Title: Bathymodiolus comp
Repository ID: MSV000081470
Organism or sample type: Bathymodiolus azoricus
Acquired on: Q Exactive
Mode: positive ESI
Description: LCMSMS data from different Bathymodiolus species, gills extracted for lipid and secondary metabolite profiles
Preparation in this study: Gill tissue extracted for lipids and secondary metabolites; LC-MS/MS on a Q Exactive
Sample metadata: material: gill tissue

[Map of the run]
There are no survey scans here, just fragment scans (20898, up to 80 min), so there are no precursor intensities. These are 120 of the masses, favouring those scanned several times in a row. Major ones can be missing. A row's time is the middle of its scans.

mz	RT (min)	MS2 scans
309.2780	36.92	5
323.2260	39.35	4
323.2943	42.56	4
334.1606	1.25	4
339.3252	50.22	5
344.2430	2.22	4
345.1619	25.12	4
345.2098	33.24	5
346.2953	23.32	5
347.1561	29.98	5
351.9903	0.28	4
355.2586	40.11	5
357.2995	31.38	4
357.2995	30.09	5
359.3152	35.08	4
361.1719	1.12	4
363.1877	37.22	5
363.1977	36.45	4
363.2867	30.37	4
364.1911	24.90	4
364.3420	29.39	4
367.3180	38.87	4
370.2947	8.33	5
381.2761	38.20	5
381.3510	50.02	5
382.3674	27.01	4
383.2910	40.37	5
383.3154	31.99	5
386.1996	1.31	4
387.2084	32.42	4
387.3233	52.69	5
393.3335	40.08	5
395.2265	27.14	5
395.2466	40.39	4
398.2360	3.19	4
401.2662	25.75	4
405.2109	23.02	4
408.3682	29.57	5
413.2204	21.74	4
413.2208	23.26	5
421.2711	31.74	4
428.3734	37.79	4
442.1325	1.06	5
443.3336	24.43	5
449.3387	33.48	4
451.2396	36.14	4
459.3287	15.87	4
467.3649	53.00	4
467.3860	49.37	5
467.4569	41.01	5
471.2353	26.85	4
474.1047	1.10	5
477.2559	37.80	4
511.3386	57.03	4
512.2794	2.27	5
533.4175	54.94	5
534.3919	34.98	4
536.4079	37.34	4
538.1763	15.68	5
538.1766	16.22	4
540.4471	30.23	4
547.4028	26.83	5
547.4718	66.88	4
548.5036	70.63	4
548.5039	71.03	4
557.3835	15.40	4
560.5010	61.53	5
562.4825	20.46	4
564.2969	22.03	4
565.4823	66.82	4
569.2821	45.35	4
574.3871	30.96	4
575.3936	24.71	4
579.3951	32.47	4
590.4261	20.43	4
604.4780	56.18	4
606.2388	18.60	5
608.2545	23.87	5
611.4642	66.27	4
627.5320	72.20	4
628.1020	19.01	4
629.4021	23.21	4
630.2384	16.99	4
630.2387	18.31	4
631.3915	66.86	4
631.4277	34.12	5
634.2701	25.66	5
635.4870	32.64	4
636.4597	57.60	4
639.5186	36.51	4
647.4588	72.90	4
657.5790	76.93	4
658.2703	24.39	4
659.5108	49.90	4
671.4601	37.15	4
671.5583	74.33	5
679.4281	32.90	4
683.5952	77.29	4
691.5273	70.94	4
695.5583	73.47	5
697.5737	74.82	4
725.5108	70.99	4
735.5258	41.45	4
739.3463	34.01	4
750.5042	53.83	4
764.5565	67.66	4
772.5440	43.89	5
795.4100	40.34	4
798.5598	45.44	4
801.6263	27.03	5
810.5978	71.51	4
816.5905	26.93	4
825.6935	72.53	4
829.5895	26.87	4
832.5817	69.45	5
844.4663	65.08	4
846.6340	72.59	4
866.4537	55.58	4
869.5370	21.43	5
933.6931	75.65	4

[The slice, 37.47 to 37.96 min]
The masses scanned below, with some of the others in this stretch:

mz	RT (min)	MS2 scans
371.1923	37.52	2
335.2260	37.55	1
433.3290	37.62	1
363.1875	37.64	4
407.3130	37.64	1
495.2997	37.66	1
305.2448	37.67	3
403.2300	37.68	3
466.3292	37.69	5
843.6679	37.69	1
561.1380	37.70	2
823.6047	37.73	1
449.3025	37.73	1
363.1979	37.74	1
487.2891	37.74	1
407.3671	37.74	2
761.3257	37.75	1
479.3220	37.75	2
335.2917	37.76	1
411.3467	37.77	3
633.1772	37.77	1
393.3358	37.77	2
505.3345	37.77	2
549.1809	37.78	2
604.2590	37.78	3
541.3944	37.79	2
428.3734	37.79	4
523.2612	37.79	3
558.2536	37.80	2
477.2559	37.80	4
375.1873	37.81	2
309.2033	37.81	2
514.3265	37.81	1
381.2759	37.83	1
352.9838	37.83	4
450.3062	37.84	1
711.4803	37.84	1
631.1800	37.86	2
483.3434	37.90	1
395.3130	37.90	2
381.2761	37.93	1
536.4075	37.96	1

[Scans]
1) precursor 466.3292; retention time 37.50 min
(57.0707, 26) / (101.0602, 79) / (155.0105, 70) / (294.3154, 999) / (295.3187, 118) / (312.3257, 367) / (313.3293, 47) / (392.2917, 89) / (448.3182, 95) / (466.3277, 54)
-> Ion C23H49NO6P+, likely [M+H]+ of C23H48NO6P; structure open. Estimated probability 0.97. Likely class: Glycerophospholipids.
Assigned peaks: 466.3277 C23H49NO6P+ precursor; 448.3182 C23H47NO5P+; 392.2917 C20H43NO4P+; 312.3257 C20H42NO+; 294.3154 C20H40N+; 155.0105 C3H8O5P+; 101.0602 C5H9O2+

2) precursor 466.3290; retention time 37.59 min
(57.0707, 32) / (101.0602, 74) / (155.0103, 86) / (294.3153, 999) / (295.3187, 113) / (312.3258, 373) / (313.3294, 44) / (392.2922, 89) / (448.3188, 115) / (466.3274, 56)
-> Ion C23H49NO6P+, likely [M+H]+ of C23H48NO6P; structure open. Estimated probability 0.97. Likely class: Glycerophospholipids.
Assigned peaks: 466.3274 C23H49NO6P+ precursor; 448.3188 C23H47NO5P+; 392.2922 C20H43NO4P+; 312.3258 C20H42NO+; 294.3153 C20H40N+; 155.0103 C3H8O5P+; 101.0602 C5H9O2+

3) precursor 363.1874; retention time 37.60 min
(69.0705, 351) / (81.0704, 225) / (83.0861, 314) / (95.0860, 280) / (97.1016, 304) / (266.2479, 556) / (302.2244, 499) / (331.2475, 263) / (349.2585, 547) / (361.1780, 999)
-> Small ions: 97.1016 C7H13+, 95.0860 C7H11+, 83.0861 C6H11+, 81.0704 C6H9+, 69.0705 C5H9+.

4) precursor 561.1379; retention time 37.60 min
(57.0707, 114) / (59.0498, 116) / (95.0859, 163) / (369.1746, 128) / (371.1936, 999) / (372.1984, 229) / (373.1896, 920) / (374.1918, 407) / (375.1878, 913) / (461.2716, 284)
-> Small ions: 95.0859 C7H11+, 59.0498 C3H7O+, 57.0707 C4H9+.

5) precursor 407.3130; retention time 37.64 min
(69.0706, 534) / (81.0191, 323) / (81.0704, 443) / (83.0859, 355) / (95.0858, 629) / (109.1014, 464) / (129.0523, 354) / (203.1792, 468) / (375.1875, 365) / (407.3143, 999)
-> Small ions: 109.1014 C8H13+, 95.0858 C7H11+, 83.0859 C6H11+, 81.0704 C6H9+, 69.0706 C5H9+.

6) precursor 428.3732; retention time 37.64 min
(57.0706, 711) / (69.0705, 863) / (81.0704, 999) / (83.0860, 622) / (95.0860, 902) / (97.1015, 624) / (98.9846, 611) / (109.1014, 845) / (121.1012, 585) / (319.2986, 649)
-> Candidate ion formulas, none certain: C25H50NO4+, score 0.84. Under C25H50NO4+: assigned product ions: 121.1012 C9H13+, 109.1014 C8H13+, 97.1015 C7H13+, 95.0860 C7H11+, 83.0860 C6H11+, 81.0704 C6H9+, 69.0705 C5H9+, 57.0706 C4H9+.

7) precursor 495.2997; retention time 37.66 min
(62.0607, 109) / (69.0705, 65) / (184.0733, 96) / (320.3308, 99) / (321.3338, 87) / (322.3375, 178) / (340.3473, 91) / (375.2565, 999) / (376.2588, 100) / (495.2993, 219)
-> Small ions: 69.0705 C5H9+, 62.0607 C2H8NO+.

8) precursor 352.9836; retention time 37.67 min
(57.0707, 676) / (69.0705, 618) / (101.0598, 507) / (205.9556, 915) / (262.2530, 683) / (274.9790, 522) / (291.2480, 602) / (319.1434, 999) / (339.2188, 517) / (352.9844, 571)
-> Small ions: 101.0598 C5H9O2+, 69.0705 C5H9+, 57.0707 C4H9+.

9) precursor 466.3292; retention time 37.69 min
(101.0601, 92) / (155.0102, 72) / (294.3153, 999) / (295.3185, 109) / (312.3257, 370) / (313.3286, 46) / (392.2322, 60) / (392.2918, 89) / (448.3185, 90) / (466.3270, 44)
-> Ion C23H49NO6P+, likely [M+H]+ of C23H48NO6P; structure open. Estimated probability 0.96. Likely class: Glycerophospholipids.
Assigned peaks: 466.3270 C23H49NO6P+ precursor; 448.3185 C23H47NO5P+; 392.2918 C20H43NO4P+; 312.3257 C20H42NO+; 294.3153 C20H40N+; 155.0102 C3H8O5P+; 101.0601 C5H9O2+
Ranked candidates for C23H48NO6P [M+H]+: CCCCCCCCC=CCCCCCCCCNCCOP(=O)(O)OCC(O)CO (in silico) (0.09); not listed (0.91)

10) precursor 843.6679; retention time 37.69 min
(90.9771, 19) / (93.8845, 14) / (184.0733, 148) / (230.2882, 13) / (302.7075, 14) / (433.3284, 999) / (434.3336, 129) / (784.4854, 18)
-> Tentatively the lipid MG 22:2 (C25H46O4, [2M+Na]+). Another ion of the same compound would help confirm this. Estimated probability 0.84.
Assigned peaks: 433.3284 C25H46NaO4+

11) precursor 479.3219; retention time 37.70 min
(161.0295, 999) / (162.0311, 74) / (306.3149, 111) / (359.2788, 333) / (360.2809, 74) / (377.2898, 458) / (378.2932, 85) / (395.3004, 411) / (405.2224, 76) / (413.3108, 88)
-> Not annotated.

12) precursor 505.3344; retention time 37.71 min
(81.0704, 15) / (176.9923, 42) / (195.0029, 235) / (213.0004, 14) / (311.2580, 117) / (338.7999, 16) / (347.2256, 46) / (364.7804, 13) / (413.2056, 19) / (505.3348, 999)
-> Tentative composition C24H50NaO9+. Another ion of the same compound would help confirm this.

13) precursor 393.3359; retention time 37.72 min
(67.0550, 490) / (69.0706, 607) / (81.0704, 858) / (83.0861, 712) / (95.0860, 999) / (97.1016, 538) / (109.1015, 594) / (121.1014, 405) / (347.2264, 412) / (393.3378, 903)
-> Ion formula C25H45O3+; adduct and structure open. Estimated probability 1.00. Likely class: Glycerolipids.
Assigned peaks: 393.3378 C25H45O3+ precursor; 121.1014 C9H13+; 109.1015 C8H13+; 97.1016 C7H13+; 95.0860 C7H11+; 83.0861 C6H11+; 81.0704 C6H9+; 69.0706 C5H9+; 67.0550 C5H7+

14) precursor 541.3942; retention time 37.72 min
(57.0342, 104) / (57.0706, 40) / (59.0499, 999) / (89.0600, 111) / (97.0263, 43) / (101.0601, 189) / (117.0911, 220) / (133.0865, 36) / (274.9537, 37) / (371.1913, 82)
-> Tentative: PPG (9) (C27H56O10, [M+H]+), O(CC(C)OCC(C)O)C(C)COC(C)COC(C)COC(C)COC(C)COC(C)COC(C)CO, or a close isomer. Class: Organooxygen compounds.
Assigned peaks: 117.0911 C6H13O2+; 59.0499 C3H7O+; 57.0342 C3H5O+

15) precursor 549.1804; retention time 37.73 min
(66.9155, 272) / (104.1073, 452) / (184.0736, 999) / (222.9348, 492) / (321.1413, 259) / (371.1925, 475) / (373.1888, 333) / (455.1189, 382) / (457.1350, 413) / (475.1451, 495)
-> Small ions: 104.1073 C5H14NO+.

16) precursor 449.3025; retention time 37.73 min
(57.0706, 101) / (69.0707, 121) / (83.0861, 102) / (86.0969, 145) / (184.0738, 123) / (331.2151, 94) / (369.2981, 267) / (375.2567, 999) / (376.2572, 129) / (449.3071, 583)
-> Appears at about the same time as scan 10, and together they fit one molecule, C25H46O4, as [2M+Na]+ there and [M+K]+ here. From this scan alone: Small ions: 86.0969 C5H12N+, 83.0861 C6H11+, 69.0707 C5H9+, 57.0706 C4H9+.

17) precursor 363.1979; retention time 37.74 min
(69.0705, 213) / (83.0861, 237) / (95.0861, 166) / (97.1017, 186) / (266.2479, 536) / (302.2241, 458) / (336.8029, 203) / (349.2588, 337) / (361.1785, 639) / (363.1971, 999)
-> Small ions: 97.1017 C7H13+, 95.0861 C7H11+, 83.0861 C6H11+, 69.0705 C5H9+.

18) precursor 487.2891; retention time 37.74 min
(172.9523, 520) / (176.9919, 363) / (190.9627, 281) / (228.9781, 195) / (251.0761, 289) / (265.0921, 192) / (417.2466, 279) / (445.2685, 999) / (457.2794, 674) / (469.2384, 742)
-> Losses from the precursor: CH2O to 457.2794.

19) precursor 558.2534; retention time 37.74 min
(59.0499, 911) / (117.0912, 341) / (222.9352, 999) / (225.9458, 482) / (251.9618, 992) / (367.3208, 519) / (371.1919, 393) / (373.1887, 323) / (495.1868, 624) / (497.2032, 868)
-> Small ions: 117.0912 C6H13O2+, 59.0499 C3H7O+.

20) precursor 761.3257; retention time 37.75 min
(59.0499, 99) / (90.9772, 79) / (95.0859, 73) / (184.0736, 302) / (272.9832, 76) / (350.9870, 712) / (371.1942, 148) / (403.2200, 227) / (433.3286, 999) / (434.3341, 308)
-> Small ions: 95.0859 C7H11+, 59.0499 C3H7O+.

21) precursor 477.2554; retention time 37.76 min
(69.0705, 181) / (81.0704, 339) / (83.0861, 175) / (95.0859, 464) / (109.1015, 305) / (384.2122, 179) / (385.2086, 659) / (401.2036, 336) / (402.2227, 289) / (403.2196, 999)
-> Small ions: 109.1015 C8H13+, 95.0859 C7H11+, 83.0861 C6H11+, 81.0704 C6H9+, 69.0705 C5H9+.

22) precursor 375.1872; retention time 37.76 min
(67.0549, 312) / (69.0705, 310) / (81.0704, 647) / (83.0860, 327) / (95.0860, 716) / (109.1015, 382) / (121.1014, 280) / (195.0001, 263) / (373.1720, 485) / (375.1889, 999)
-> Candidate ion formulas, none certain: C15H27N4O7+, score 0.60; C14H31O11+, score 0.25; C21H25F2N2O2+, score 0.10. If right, neutral C15H26N4O7, [M+H]+. Under C15H27N4O7+: assigned product ions: 121.1014 C9H13+, 109.1015 C8H13+, 95.0860 C7H11+, 83.0860 C6H11+, 81.0704 C6H9+, 69.0705 C5H9+, 67.0549 C5H7+.

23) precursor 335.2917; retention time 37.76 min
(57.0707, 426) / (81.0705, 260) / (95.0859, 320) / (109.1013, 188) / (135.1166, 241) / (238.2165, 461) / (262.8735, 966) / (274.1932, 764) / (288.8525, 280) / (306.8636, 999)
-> Small ions: 135.1166 C10H15+, 109.1013 C8H13+, 95.0859 C7H11+, 81.0705 C6H9+.

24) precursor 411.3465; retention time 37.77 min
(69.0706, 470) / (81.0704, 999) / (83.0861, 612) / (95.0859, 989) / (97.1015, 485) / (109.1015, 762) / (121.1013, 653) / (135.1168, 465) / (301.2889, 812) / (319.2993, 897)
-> Elutes with scan 10, and together they fit one molecule, C25H46O4, as [2M+Na]+ there and [M+H]+ here. So this ion is probably C25H47O4+.
Assigned peaks: 319.2993 C22H39O+; 301.2889 C22H37+; 135.1168 C10H15+; 121.1013 C9H13+; 109.1015 C8H13+; 97.1015 C7H13+; 95.0859 C7H11+; 83.0861 C6H11+; 81.0704 C6H9+; 69.0706 C5H9+

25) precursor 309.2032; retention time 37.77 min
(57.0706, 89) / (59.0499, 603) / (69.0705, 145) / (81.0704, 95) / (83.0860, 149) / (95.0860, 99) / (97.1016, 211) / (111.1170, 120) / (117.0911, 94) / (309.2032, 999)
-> Tentative composition C16H30NaO4+. Estimated probability 0.64.
Assigned peaks: 309.2032 C16H30NaO4+ precursor; 117.0911 C6H13O2+; 111.1170 C8H15+; 97.1016 C7H13+; 95.0860 C7H11+; 83.0860 C6H11+; 81.0704 C6H9+; 69.0705 C5H9+; 59.0499 C3H7O+; 57.0706 C4H9+
Ranked candidates for C16H30O4 [M+Na]+: 3-butanoyloxydodecanoic acid, CCCCCCCCCC(CC(=O)O)OC(=O)CCC (0.20); not listed (0.80)

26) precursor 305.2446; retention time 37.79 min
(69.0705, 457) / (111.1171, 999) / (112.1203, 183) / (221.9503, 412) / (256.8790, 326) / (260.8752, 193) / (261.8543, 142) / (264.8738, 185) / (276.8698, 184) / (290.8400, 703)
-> Small ions: 111.1171 C8H15+, 69.0705 C5H9+.

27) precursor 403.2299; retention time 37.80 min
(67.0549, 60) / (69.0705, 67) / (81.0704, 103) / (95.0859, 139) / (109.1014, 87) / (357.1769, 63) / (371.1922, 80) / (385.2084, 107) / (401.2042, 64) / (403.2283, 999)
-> Small ions: 109.1014 C8H13+, 95.0859 C7H11+, 81.0704 C6H9+, 69.0705 C5H9+, 67.0549 C5H7+.

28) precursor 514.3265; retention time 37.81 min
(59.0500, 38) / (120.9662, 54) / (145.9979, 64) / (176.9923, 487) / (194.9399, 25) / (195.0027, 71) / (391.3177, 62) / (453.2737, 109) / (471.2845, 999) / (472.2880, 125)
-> Tentatively the lipid LPE O-20:2 (C25H50NO6P, [M+Na]+). Estimated probability 0.70.
Assigned peaks: 471.2845 C23H45NaO6P+; 453.2737 C23H43NaO5P+; 391.3177 C23H44NaO3+; 195.0027 C3H9NaO6P+; 176.9923 C3H7NaO5P+; 145.9979 C2H6NNaO3P+

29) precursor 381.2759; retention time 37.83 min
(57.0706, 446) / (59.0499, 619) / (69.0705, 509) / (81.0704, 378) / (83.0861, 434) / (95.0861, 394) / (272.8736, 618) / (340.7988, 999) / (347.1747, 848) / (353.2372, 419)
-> Tentative composition C24H38NaO2+. Another ion of the same compound would help confirm this. Estimated probability 0.58.
Assigned peaks: 95.0861 C7H11+; 83.0861 C6H11+; 81.0704 C6H9+; 69.0705 C5H9+; 59.0499 C3H7O+; 57.0706 C4H9+

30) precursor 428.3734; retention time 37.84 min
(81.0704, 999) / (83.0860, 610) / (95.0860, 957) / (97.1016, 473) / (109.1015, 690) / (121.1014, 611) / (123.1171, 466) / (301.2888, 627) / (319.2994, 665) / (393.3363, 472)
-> Ion formula C25H50NO4+; adduct and structure open. Estimated probability 1.00.
Assigned peaks: 393.3363 C25H45O3+; 319.2994 C22H39O+; 301.2888 C22H37+; 123.1171 C9H15+; 121.1014 C9H13+; 109.1015 C8H13+; 97.1016 C7H13+; 95.0860 C7H11+; 83.0860 C6H11+; 81.0704 C6H9+

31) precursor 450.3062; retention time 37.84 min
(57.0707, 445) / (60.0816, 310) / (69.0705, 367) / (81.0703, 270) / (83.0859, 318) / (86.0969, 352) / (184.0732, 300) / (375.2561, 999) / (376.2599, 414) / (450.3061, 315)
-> Small ions: 86.0969 C5H12N+, 83.0859 C6H11+, 81.0703 C6H9+, 69.0705 C5H9+, 60.0816 C3H10N+, 57.0707 C4H9+.

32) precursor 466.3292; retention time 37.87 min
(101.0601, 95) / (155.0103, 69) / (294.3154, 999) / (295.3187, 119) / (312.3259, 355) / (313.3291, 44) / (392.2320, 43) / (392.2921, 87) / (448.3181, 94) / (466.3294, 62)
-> Ion C23H49NO6P+, likely [M+H]+ of C23H48NO6P; structure open. Estimated probability 0.95. Likely class: Glycerophospholipids.
Assigned peaks: 466.3294 C23H49NO6P+ precursor; 448.3181 C23H47NO5P+; 392.2921 C20H43NO4P+; 312.3259 C20H42NO+; 294.3154 C20H40N+; 155.0103 C3H8O5P+; 101.0601 C5H9O2+
Ranked candidates for C23H48NO6P [M+H]+: CCCCCCCCC=CCCCCCCCCNCCOP(=O)(O)OCC(O)CO (in silico) (0.09); not listed (0.91)

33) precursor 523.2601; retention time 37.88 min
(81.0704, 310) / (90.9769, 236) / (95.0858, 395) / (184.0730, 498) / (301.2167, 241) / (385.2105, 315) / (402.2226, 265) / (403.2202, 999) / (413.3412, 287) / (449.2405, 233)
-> Small ions: 95.0858 C7H11+, 81.0704 C6H9+.

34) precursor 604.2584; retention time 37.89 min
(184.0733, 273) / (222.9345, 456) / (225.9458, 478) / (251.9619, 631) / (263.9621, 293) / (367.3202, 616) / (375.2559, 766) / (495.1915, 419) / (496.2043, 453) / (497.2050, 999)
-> Not annotated.

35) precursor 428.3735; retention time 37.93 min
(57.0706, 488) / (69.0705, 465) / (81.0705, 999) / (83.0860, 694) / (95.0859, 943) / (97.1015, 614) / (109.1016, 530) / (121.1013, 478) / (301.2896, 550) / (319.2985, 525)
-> Level 4: C25H50NO4+.
Assigned peaks: 301.2896 C22H37+; 121.1013 C9H13+; 109.1016 C8H13+; 97.1015 C7H13+; 95.0859 C7H11+; 83.0860 C6H11+; 81.0705 C6H9+; 69.0705 C5H9+; 57.0706 C4H9+

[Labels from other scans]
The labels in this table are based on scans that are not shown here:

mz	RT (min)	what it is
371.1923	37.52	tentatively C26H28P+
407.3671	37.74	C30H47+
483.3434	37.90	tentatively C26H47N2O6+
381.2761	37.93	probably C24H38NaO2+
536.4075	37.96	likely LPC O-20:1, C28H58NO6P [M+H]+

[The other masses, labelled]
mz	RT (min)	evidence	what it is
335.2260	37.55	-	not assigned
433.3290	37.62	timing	probably [M+Na]+ of the molecule that gives 843.6679 (tentatively MG 22:2)
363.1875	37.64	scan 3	not assigned
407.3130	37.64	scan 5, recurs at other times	not assigned (perhaps background, or a peak's tail)
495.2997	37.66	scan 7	not assigned
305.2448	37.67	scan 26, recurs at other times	not assigned (perhaps background, or a peak's tail)
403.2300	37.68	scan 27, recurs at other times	not assigned (perhaps background, or a peak's tail)
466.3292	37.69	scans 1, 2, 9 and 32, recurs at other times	probably C23H48NO6P [M+H]+ (perhaps background, or a peak's tail)
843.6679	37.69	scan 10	tentatively MG 22:2, C25H46O4 [2M+Na]+
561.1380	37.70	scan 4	not assigned
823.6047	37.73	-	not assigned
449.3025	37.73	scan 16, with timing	probably [M+K]+ of the molecule that gives 843.6679 (tentatively MG 22:2)
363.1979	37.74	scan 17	not assigned
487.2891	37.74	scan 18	not assigned
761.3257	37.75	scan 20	not assigned
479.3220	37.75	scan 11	not assigned
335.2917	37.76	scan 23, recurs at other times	not assigned (perhaps background, or a peak's tail)
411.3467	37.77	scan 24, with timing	probably [M+H]+ of the molecule that gives 843.6679 (tentatively MG 22:2)
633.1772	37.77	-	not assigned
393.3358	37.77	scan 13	C25H45O3+
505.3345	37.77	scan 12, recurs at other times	tentatively C24H50NaO9+ (perhaps background, or a peak's tail)
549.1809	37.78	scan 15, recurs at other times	not assigned (perhaps background, or a peak's tail)
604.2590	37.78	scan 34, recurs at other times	not assigned (perhaps background, or a peak's tail)
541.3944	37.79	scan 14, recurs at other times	tentatively PPG (9) or an isomer, C27H56O10 [M+H]+, usually a lab contaminant (perhaps background, or a peak's tail)
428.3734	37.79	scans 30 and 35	C25H50NO4+
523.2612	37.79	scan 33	not assigned
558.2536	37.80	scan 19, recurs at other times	not assigned (perhaps background, or a peak's tail)
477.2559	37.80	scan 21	not assigned
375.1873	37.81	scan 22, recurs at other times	not assigned (perhaps background, or a peak's tail)
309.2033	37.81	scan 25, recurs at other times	tentatively C16H30NaO4+ (perhaps background, or a peak's tail)
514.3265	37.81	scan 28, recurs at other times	tentatively LPE O-20:2, C25H50NO6P [M+Na]+ (perhaps background, or a peak's tail)
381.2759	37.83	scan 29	tentatively C24H38NaO2+
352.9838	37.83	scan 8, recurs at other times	not assigned (perhaps background, or a peak's tail)
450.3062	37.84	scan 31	not assigned
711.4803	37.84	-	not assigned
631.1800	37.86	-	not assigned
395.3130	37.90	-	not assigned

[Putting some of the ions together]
- At 37.69 min, 4 masses probably come from one molecule, tentatively MG 22:2 (C25H46O4): 843.6679 [2M+Na]+, 411.3467 [M+H]+, 433.3290 [M+Na]+ and 449.3025 [M+K]+.